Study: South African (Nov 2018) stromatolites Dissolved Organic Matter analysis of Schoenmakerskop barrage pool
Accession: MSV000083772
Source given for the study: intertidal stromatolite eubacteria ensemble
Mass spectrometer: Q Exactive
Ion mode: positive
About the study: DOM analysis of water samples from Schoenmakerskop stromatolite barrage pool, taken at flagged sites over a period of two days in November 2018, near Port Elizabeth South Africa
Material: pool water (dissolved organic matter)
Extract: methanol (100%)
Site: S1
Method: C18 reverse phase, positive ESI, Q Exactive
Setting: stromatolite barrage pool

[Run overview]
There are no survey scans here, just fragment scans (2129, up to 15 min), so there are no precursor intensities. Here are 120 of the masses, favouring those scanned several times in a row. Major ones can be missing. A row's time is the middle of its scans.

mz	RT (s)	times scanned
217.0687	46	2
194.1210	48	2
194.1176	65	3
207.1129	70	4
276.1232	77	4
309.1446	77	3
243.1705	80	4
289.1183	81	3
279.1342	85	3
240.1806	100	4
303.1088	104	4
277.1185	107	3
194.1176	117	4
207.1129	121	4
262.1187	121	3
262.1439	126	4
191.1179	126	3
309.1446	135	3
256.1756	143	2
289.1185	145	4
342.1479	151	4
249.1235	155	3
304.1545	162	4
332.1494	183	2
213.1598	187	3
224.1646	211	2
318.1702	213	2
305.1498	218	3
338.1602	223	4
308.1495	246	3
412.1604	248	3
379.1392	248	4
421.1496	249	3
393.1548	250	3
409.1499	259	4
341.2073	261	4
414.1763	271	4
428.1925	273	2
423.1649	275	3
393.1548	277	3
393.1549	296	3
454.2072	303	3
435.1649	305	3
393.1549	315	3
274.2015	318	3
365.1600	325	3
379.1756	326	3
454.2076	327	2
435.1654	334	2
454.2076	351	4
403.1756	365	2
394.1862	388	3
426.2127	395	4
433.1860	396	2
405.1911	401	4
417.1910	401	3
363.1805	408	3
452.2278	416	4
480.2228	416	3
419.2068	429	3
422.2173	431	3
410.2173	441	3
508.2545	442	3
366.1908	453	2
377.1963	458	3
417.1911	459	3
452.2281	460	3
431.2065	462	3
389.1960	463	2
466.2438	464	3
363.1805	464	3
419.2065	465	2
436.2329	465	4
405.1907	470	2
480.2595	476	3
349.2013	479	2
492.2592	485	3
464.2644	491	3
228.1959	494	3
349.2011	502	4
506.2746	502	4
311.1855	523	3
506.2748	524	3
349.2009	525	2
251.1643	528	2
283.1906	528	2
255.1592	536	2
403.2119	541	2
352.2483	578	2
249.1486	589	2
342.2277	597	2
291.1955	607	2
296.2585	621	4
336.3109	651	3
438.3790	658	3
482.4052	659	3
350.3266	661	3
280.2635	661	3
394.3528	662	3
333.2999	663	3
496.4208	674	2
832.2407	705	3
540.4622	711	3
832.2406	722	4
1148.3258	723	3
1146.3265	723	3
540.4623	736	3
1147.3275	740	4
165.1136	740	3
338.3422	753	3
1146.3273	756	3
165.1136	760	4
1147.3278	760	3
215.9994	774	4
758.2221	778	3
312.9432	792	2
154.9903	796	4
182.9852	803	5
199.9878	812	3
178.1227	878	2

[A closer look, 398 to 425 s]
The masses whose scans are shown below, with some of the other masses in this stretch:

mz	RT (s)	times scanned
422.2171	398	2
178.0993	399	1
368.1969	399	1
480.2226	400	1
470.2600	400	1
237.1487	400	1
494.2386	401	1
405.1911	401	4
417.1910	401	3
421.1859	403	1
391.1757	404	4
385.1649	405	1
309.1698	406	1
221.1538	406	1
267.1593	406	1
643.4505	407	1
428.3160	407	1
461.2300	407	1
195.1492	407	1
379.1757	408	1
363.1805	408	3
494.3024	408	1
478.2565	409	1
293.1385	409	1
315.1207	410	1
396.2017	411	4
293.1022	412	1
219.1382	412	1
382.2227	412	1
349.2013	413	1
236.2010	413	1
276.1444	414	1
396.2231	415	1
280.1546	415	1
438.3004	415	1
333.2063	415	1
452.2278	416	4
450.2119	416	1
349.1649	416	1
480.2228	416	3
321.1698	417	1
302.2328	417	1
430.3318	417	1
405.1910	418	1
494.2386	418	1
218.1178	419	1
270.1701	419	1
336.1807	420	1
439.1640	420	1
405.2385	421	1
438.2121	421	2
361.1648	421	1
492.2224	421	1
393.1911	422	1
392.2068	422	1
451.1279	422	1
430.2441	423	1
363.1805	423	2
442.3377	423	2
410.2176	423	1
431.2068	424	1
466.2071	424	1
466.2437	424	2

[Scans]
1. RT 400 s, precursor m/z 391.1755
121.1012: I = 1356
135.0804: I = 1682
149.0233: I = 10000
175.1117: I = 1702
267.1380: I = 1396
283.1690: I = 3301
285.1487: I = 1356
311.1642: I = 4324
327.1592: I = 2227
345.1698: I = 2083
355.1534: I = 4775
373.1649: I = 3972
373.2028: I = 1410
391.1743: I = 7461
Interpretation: Assigned product ions: 373.1649 C21H25O6+, 355.1534 C21H23O5+, 327.1592 C20H23O4+, 311.1642 C20H23O3+, 283.1690 C19H23O2+, 149.0233 C8H5O3+. Formula only (level 4): ion C21H27O7+; adduct uncertain.

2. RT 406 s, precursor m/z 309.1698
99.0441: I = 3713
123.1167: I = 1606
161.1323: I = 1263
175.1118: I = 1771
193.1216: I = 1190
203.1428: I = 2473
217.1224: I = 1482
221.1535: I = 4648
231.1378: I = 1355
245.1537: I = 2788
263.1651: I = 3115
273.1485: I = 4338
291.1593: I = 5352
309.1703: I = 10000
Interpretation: Fragments: 291.1593 C17H23O4+, 273.1485 C17H21O3+, 221.1535 C14H21O2+. Ion formula C17H25O5+; adduct and structure open. (p = 1.00).
Chance of each structure for C17H24O5 [M+H]+: CC(=O)C1=C(C)C2CCC(C)C3CCC4(C)OOC23C(O1)O4, p=19%; C=CCC1C(=O)OC2OC3(C)CCC4C(C)CCC1C24OO3, p=13%; something else, p=68%

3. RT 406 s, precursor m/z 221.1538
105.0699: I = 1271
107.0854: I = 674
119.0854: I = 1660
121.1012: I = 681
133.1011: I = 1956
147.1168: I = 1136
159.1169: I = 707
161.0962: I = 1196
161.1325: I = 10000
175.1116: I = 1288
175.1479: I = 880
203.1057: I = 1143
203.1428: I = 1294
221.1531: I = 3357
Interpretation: Assigned product ions: 203.1428 C14H19O+, 175.1116 C12H15O+, 161.1325 C12H17+, 133.1011 C10H13+, 119.0854 C9H11+, 105.0699 C8H9+. Ion formula C14H21O2+; adduct and structure open. (p = 1.00)

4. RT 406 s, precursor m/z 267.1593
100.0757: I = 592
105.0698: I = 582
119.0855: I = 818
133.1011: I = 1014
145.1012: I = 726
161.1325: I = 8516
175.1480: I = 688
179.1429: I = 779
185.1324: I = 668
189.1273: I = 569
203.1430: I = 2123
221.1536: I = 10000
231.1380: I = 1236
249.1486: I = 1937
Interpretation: Assigned product ions: 221.1536 C14H21O2+, 161.1325 C12H17+. Ion C15H23O4+, likely [M+H]+ of C15H22O4; structure open. (p = 0.79)

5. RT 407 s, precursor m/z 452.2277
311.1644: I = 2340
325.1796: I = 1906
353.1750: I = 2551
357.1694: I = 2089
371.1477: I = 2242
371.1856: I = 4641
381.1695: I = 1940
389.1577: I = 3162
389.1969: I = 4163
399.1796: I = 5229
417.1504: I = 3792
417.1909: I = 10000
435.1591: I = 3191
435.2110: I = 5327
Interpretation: Fragments: 417.1909 C23H29O7+, 399.1796 C23H27O6+, 389.1969 C22H29O6+, 371.1856 C22H27O5+. Ion C23H34NO8+, likely [M+NH4]+ of C23H30O8; structure open. (p = 0.95)

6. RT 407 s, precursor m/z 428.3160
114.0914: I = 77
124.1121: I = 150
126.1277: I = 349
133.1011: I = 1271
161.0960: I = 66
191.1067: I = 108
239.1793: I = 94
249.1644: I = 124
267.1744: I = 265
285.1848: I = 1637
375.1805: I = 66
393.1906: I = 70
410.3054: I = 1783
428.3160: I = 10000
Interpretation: Fragments: 410.3054 C27H40NO2+, 285.1848 C19H25O2+. Ion formula C27H42NO3+; adduct and structure open. (p = 1.00)

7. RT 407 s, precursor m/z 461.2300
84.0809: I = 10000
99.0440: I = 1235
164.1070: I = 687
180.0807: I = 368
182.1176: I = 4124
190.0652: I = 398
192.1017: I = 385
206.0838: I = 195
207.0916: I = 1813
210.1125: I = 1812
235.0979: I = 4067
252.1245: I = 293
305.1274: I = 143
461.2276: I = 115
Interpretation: Assigned product ions: 235.0979 C14H11N4+, 210.1125 C11H16NO3+, 207.0916 C14H11N2+, 182.1176 C10H16NO2+, 99.0440 C5H7O2+, 84.0809 C5H10N+. Ion formula C25H29N6O3+; adduct and structure open. (p = 0.96)

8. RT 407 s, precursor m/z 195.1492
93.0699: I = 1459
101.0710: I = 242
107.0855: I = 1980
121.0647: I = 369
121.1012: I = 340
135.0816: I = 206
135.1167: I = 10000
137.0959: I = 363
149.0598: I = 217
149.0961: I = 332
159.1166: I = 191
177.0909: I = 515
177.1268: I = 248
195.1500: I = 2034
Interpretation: Assigned product ions: 135.1167 C10H15+, 107.0855 C8H11+, 93.0699 C7H9+. Ion formula C11H19N2O+; adduct and structure open. (p = 1.00)

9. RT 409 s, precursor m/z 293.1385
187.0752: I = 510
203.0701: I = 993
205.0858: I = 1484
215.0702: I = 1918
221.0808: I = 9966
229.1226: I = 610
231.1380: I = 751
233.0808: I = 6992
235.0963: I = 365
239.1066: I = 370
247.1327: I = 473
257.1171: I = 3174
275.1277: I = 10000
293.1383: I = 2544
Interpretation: Ion C16H21O5+, likely [M+H]+ of C16H20O5; structure open. (p = 0.80)

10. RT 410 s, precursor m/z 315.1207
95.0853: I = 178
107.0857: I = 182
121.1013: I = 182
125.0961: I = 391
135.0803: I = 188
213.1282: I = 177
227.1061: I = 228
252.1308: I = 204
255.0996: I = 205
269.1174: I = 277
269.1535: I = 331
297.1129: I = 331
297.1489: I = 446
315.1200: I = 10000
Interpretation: Elutes with scan 9, and together they fit one molecule, C16H20O5, as [M+H]+ there and [M+Na]+ here. So this ion is probably C16H20NaO5+.

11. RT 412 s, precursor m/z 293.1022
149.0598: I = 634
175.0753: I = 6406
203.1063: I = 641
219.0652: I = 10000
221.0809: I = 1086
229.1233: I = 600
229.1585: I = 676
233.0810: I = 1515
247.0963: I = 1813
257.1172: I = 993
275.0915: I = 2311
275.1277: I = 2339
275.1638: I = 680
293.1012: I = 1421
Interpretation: Assigned product ions: 275.0915 C15H15O5+, 219.0652 C12H11O4+, 175.0753 C11H11O2+. Ion formula C15H17O6+; adduct and structure open. (p = 0.99)

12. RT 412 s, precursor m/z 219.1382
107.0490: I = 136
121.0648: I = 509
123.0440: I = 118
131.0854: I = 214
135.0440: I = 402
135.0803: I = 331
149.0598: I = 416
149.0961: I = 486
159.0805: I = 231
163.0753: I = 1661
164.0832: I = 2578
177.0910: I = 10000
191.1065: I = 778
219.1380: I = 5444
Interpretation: Fragment formulas: 177.0910 C11H13O2+, 163.0753 C10H11O2+. Ion formula C14H19O2+; adduct and structure open. (p = 0.99).
Chance of each structure for C14H18O2 [M+H]+: 2,2,7,7-tetramethyl-3,6-dihydrofuro[3,2-g][1]benzofuran, CC1(C)Cc2ccc3c(c2O1)OC(C)(C)C3, p=6%; 3,8-dimethyl-2,3,4,7,8,9-hexahydropyrano[2,3-g]chromene, CC1COc2cc3c(cc2C1)OCC(C)C3, p=5%; 2,2-dimethyl-7-(2-methylprop-2-enoxy)-3H-1-benzofuran, C=C(C)COc1cccc2c1OC(C)(C)C2, p=4%; something else, p=85%

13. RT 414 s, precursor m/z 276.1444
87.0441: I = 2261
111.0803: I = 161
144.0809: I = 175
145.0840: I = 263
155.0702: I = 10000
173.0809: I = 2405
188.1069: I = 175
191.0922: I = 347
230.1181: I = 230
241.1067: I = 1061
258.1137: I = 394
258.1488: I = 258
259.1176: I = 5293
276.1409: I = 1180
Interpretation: Fragments: 259.1176 C12H19O6+, 173.0809 C8H13O4+, 155.0702 C8H11O3+. Ion formula C12H22NO6+; adduct and structure open. (p = 1.00)

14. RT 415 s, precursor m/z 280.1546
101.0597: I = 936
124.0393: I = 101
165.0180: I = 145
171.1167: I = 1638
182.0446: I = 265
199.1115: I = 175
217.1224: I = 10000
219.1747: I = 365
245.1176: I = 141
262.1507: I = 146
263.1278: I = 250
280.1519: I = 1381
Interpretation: Fragments: 217.1224 C14H17O2+, 171.1167 C13H15+, 101.0597 C5H9O2+. Ion formula C15H22NO4+; adduct and structure open. (p = 1.00)

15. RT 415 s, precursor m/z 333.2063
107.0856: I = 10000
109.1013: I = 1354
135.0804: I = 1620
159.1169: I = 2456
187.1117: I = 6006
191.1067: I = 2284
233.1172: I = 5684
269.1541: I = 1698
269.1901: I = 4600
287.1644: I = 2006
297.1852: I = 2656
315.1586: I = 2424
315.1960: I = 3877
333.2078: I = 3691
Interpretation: Assigned product ions: 187.1117 C13H15O+, 107.0856 C8H11+. Ion formula C20H29O4+; adduct and structure open. (p = 1.00)

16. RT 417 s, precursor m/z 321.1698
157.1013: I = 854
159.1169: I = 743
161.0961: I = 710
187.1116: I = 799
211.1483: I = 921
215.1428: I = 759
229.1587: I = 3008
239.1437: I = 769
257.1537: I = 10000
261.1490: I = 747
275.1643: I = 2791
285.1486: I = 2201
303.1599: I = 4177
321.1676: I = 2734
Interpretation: Fragments: 303.1599 C18H23O4+, 257.1537 C17H21O2+, 229.1587 C16H21O+. Ion C18H25O5+, likely [M+H]+ of C18H24O5; structure open. (p = 0.89)

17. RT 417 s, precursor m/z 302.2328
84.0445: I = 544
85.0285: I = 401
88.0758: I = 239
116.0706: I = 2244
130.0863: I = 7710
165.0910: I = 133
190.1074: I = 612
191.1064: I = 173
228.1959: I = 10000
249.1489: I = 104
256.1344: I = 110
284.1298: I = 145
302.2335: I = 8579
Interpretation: Peaks explained: 228.1959 C13H26NO2+, 190.1074 C8H16NO4+, 130.0863 C6H12NO2+, 116.0706 C5H10NO2+, 85.0285 C4H5O2+, 84.0445 C4H6NO+. Ion formula C16H32NO4+; adduct and structure open. (p = 1.00)

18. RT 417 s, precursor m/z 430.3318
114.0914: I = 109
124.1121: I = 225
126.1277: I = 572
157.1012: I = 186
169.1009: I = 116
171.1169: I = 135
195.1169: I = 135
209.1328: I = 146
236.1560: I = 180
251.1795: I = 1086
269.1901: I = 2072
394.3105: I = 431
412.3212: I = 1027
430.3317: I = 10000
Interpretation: Assigned ions: 412.3212 C27H42NO2+, 269.1901 C19H25O+. Ion formula C27H44NO3+; adduct and structure open. (p = 1.00)

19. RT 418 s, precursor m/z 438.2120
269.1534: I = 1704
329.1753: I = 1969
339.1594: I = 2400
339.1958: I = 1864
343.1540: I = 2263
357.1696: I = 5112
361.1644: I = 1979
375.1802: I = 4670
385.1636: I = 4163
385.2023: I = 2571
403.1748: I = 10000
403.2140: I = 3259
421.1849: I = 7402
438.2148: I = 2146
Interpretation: Peaks explained: 421.1849 C22H29O8+, 403.1748 C22H27O7+, 357.1696 C21H25O5+. Ion C22H32NO8+, likely [M+NH4]+ of C22H28O8; structure open. (p = 0.97)

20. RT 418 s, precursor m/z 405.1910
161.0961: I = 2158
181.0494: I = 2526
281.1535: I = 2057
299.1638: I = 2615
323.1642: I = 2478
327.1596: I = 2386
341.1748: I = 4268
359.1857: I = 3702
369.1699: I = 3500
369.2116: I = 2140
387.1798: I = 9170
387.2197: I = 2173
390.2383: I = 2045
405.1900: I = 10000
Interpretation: Peaks explained: 387.1798 C22H27O6+, 341.1748 C21H25O4+. Ion formula C22H29O7+; adduct and structure open. (p = 1.00)

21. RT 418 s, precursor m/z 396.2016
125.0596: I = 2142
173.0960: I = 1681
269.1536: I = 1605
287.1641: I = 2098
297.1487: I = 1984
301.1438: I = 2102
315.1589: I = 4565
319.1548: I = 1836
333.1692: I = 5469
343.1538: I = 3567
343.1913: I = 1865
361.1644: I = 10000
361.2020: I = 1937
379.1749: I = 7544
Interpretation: Peaks explained: 379.1749 C20H27O7+, 361.1644 C20H25O6+. Ion C20H30NO7+, likely [M+NH4]+ of C20H26O7; structure open. (p = 0.96)

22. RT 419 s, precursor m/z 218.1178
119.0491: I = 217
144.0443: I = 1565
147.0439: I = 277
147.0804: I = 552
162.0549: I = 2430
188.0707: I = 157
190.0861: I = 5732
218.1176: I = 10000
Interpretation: Ion formula C13H16NO2+; adduct and structure open. (p = 1.00)

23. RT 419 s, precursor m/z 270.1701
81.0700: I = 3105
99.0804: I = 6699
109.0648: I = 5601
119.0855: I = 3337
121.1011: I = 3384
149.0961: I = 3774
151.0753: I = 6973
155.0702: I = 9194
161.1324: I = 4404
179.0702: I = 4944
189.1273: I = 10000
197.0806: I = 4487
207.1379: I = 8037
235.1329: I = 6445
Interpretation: Assigned ions: 189.1273 C13H17O+, 155.0702 C8H11O3+. Ion formula C14H24NO4+; adduct and structure open. (p = 0.99)

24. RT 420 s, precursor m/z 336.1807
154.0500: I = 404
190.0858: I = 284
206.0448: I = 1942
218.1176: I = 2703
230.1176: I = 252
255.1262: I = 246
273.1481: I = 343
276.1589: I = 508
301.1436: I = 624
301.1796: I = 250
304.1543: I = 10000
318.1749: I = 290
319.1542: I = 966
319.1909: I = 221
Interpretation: Ion formula C18H26NO5+; adduct and structure open. (p = 1.00)

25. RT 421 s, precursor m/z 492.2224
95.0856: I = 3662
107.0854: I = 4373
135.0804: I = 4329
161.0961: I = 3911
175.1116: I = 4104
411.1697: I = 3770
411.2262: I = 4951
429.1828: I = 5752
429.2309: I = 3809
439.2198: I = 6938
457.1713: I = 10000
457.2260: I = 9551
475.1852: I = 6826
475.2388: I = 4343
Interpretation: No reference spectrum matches. No confident formula. By mass alone: 135.0804 C9H11O+, 107.0854 C8H11+, 95.0856 C7H11+.

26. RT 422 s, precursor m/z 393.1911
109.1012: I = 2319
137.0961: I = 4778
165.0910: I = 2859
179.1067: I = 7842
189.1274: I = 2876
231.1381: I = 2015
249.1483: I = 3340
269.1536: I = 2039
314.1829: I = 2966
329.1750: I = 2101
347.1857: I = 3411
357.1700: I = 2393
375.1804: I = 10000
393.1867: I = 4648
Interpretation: Fragments: 375.1804 C21H27O6+, 347.1857 C20H27O5+, 179.1067 C11H15O2+, 137.0961 C9H13O+. Ion formula C21H29O7+; adduct and structure open. (p = 0.99)

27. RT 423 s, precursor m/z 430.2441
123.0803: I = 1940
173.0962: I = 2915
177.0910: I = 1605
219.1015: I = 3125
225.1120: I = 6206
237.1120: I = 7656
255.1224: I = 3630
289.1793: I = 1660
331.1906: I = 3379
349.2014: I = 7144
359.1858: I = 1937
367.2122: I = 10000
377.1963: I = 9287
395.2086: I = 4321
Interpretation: Assigned product ions: 377.1963 C21H29O6+, 367.2122 C20H31O6+, 349.2014 C20H29O5+, 237.1120 C13H17O4+. Ion C21H36NO8+, likely [M+NH4]+ of C21H32O8; structure open. (p = 0.92)

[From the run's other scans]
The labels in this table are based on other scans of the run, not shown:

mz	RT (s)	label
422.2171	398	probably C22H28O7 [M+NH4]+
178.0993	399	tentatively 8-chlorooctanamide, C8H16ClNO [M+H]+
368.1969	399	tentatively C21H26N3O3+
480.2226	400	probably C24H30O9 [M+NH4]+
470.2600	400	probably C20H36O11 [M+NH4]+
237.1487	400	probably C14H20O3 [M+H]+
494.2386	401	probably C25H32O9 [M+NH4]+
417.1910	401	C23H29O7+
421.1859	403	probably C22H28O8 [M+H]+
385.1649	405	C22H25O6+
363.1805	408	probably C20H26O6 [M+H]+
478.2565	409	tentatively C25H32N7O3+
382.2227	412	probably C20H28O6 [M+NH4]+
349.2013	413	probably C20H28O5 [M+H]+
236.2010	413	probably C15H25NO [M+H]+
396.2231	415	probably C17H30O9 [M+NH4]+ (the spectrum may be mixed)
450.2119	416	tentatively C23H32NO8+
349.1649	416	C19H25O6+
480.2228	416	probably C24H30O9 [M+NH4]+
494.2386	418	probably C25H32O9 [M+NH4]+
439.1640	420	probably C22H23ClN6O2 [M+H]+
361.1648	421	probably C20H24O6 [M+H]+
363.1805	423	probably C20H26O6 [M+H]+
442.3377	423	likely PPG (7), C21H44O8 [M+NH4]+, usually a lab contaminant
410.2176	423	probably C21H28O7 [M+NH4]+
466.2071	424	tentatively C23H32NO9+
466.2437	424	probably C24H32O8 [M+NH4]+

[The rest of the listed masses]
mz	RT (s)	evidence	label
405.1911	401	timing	probably [M+H]+ of the molecule that gives 422.2171 (C22H28O7)
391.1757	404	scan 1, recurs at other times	C21H27O7+ (perhaps background, or a peak's tail)
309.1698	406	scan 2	C17H25O5+
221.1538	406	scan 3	C14H21O2+
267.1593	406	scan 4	probably C15H22O4 [M+H]+
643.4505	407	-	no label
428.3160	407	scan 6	C27H42NO3+
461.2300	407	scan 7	C25H29N6O3+
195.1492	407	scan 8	C11H19N2O+
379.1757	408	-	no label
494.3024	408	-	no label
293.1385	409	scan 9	probably C16H20O5 [M+H]+
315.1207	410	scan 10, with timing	probably [M+Na]+ of the molecule that gives 293.1385 (C16H20O5)
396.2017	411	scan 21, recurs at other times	probably C20H26O7 [M+NH4]+ (perhaps background, or a peak's tail)
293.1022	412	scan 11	C15H17O6+
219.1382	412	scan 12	C14H19O2+
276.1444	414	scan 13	C12H22NO6+
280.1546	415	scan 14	C15H22NO4+
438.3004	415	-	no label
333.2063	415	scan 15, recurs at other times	C20H29O4+ (perhaps background, or a peak's tail)
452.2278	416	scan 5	probably C23H30O8 [M+NH4]+
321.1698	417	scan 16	probably C18H24O5 [M+H]+
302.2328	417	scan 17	C16H32NO4+
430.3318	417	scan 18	C27H44NO3+
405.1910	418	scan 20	C22H29O7+
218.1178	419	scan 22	C13H16NO2+
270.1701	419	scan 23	C14H24NO4+
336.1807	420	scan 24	C18H26NO5+
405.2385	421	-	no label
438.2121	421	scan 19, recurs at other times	probably C22H28O8 [M+NH4]+ (perhaps background, or a peak's tail)
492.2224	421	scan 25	no label
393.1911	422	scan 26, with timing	probably [M+H]+ of the molecule that gives 410.2176 (C21H28O7)
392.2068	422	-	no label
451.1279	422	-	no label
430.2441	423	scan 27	probably C21H32O8 [M+NH4]+
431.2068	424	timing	probably [M+H-H2O]+ of the molecule that gives 466.2437 (C24H32O8)

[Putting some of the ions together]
- At 398 s, 2 masses probably come from one molecule, C22H28O7: 422.2171 [M+NH4]+ and 405.1911 [M+H]+.
- At 409 s, 2 masses probably come from one molecule, C16H20O5: 293.1385 [M+H]+ and 315.1207 [M+Na]+.
- At 423 s, 2 masses probably come from one molecule, C21H28O7: 410.2176 [M+NH4]+ and 393.1911 [M+H]+.
- At 424 s, 2 masses probably come from one molecule, C24H32O8: 466.2437 [M+NH4]+ and 431.2068 [M+H-H2O]+.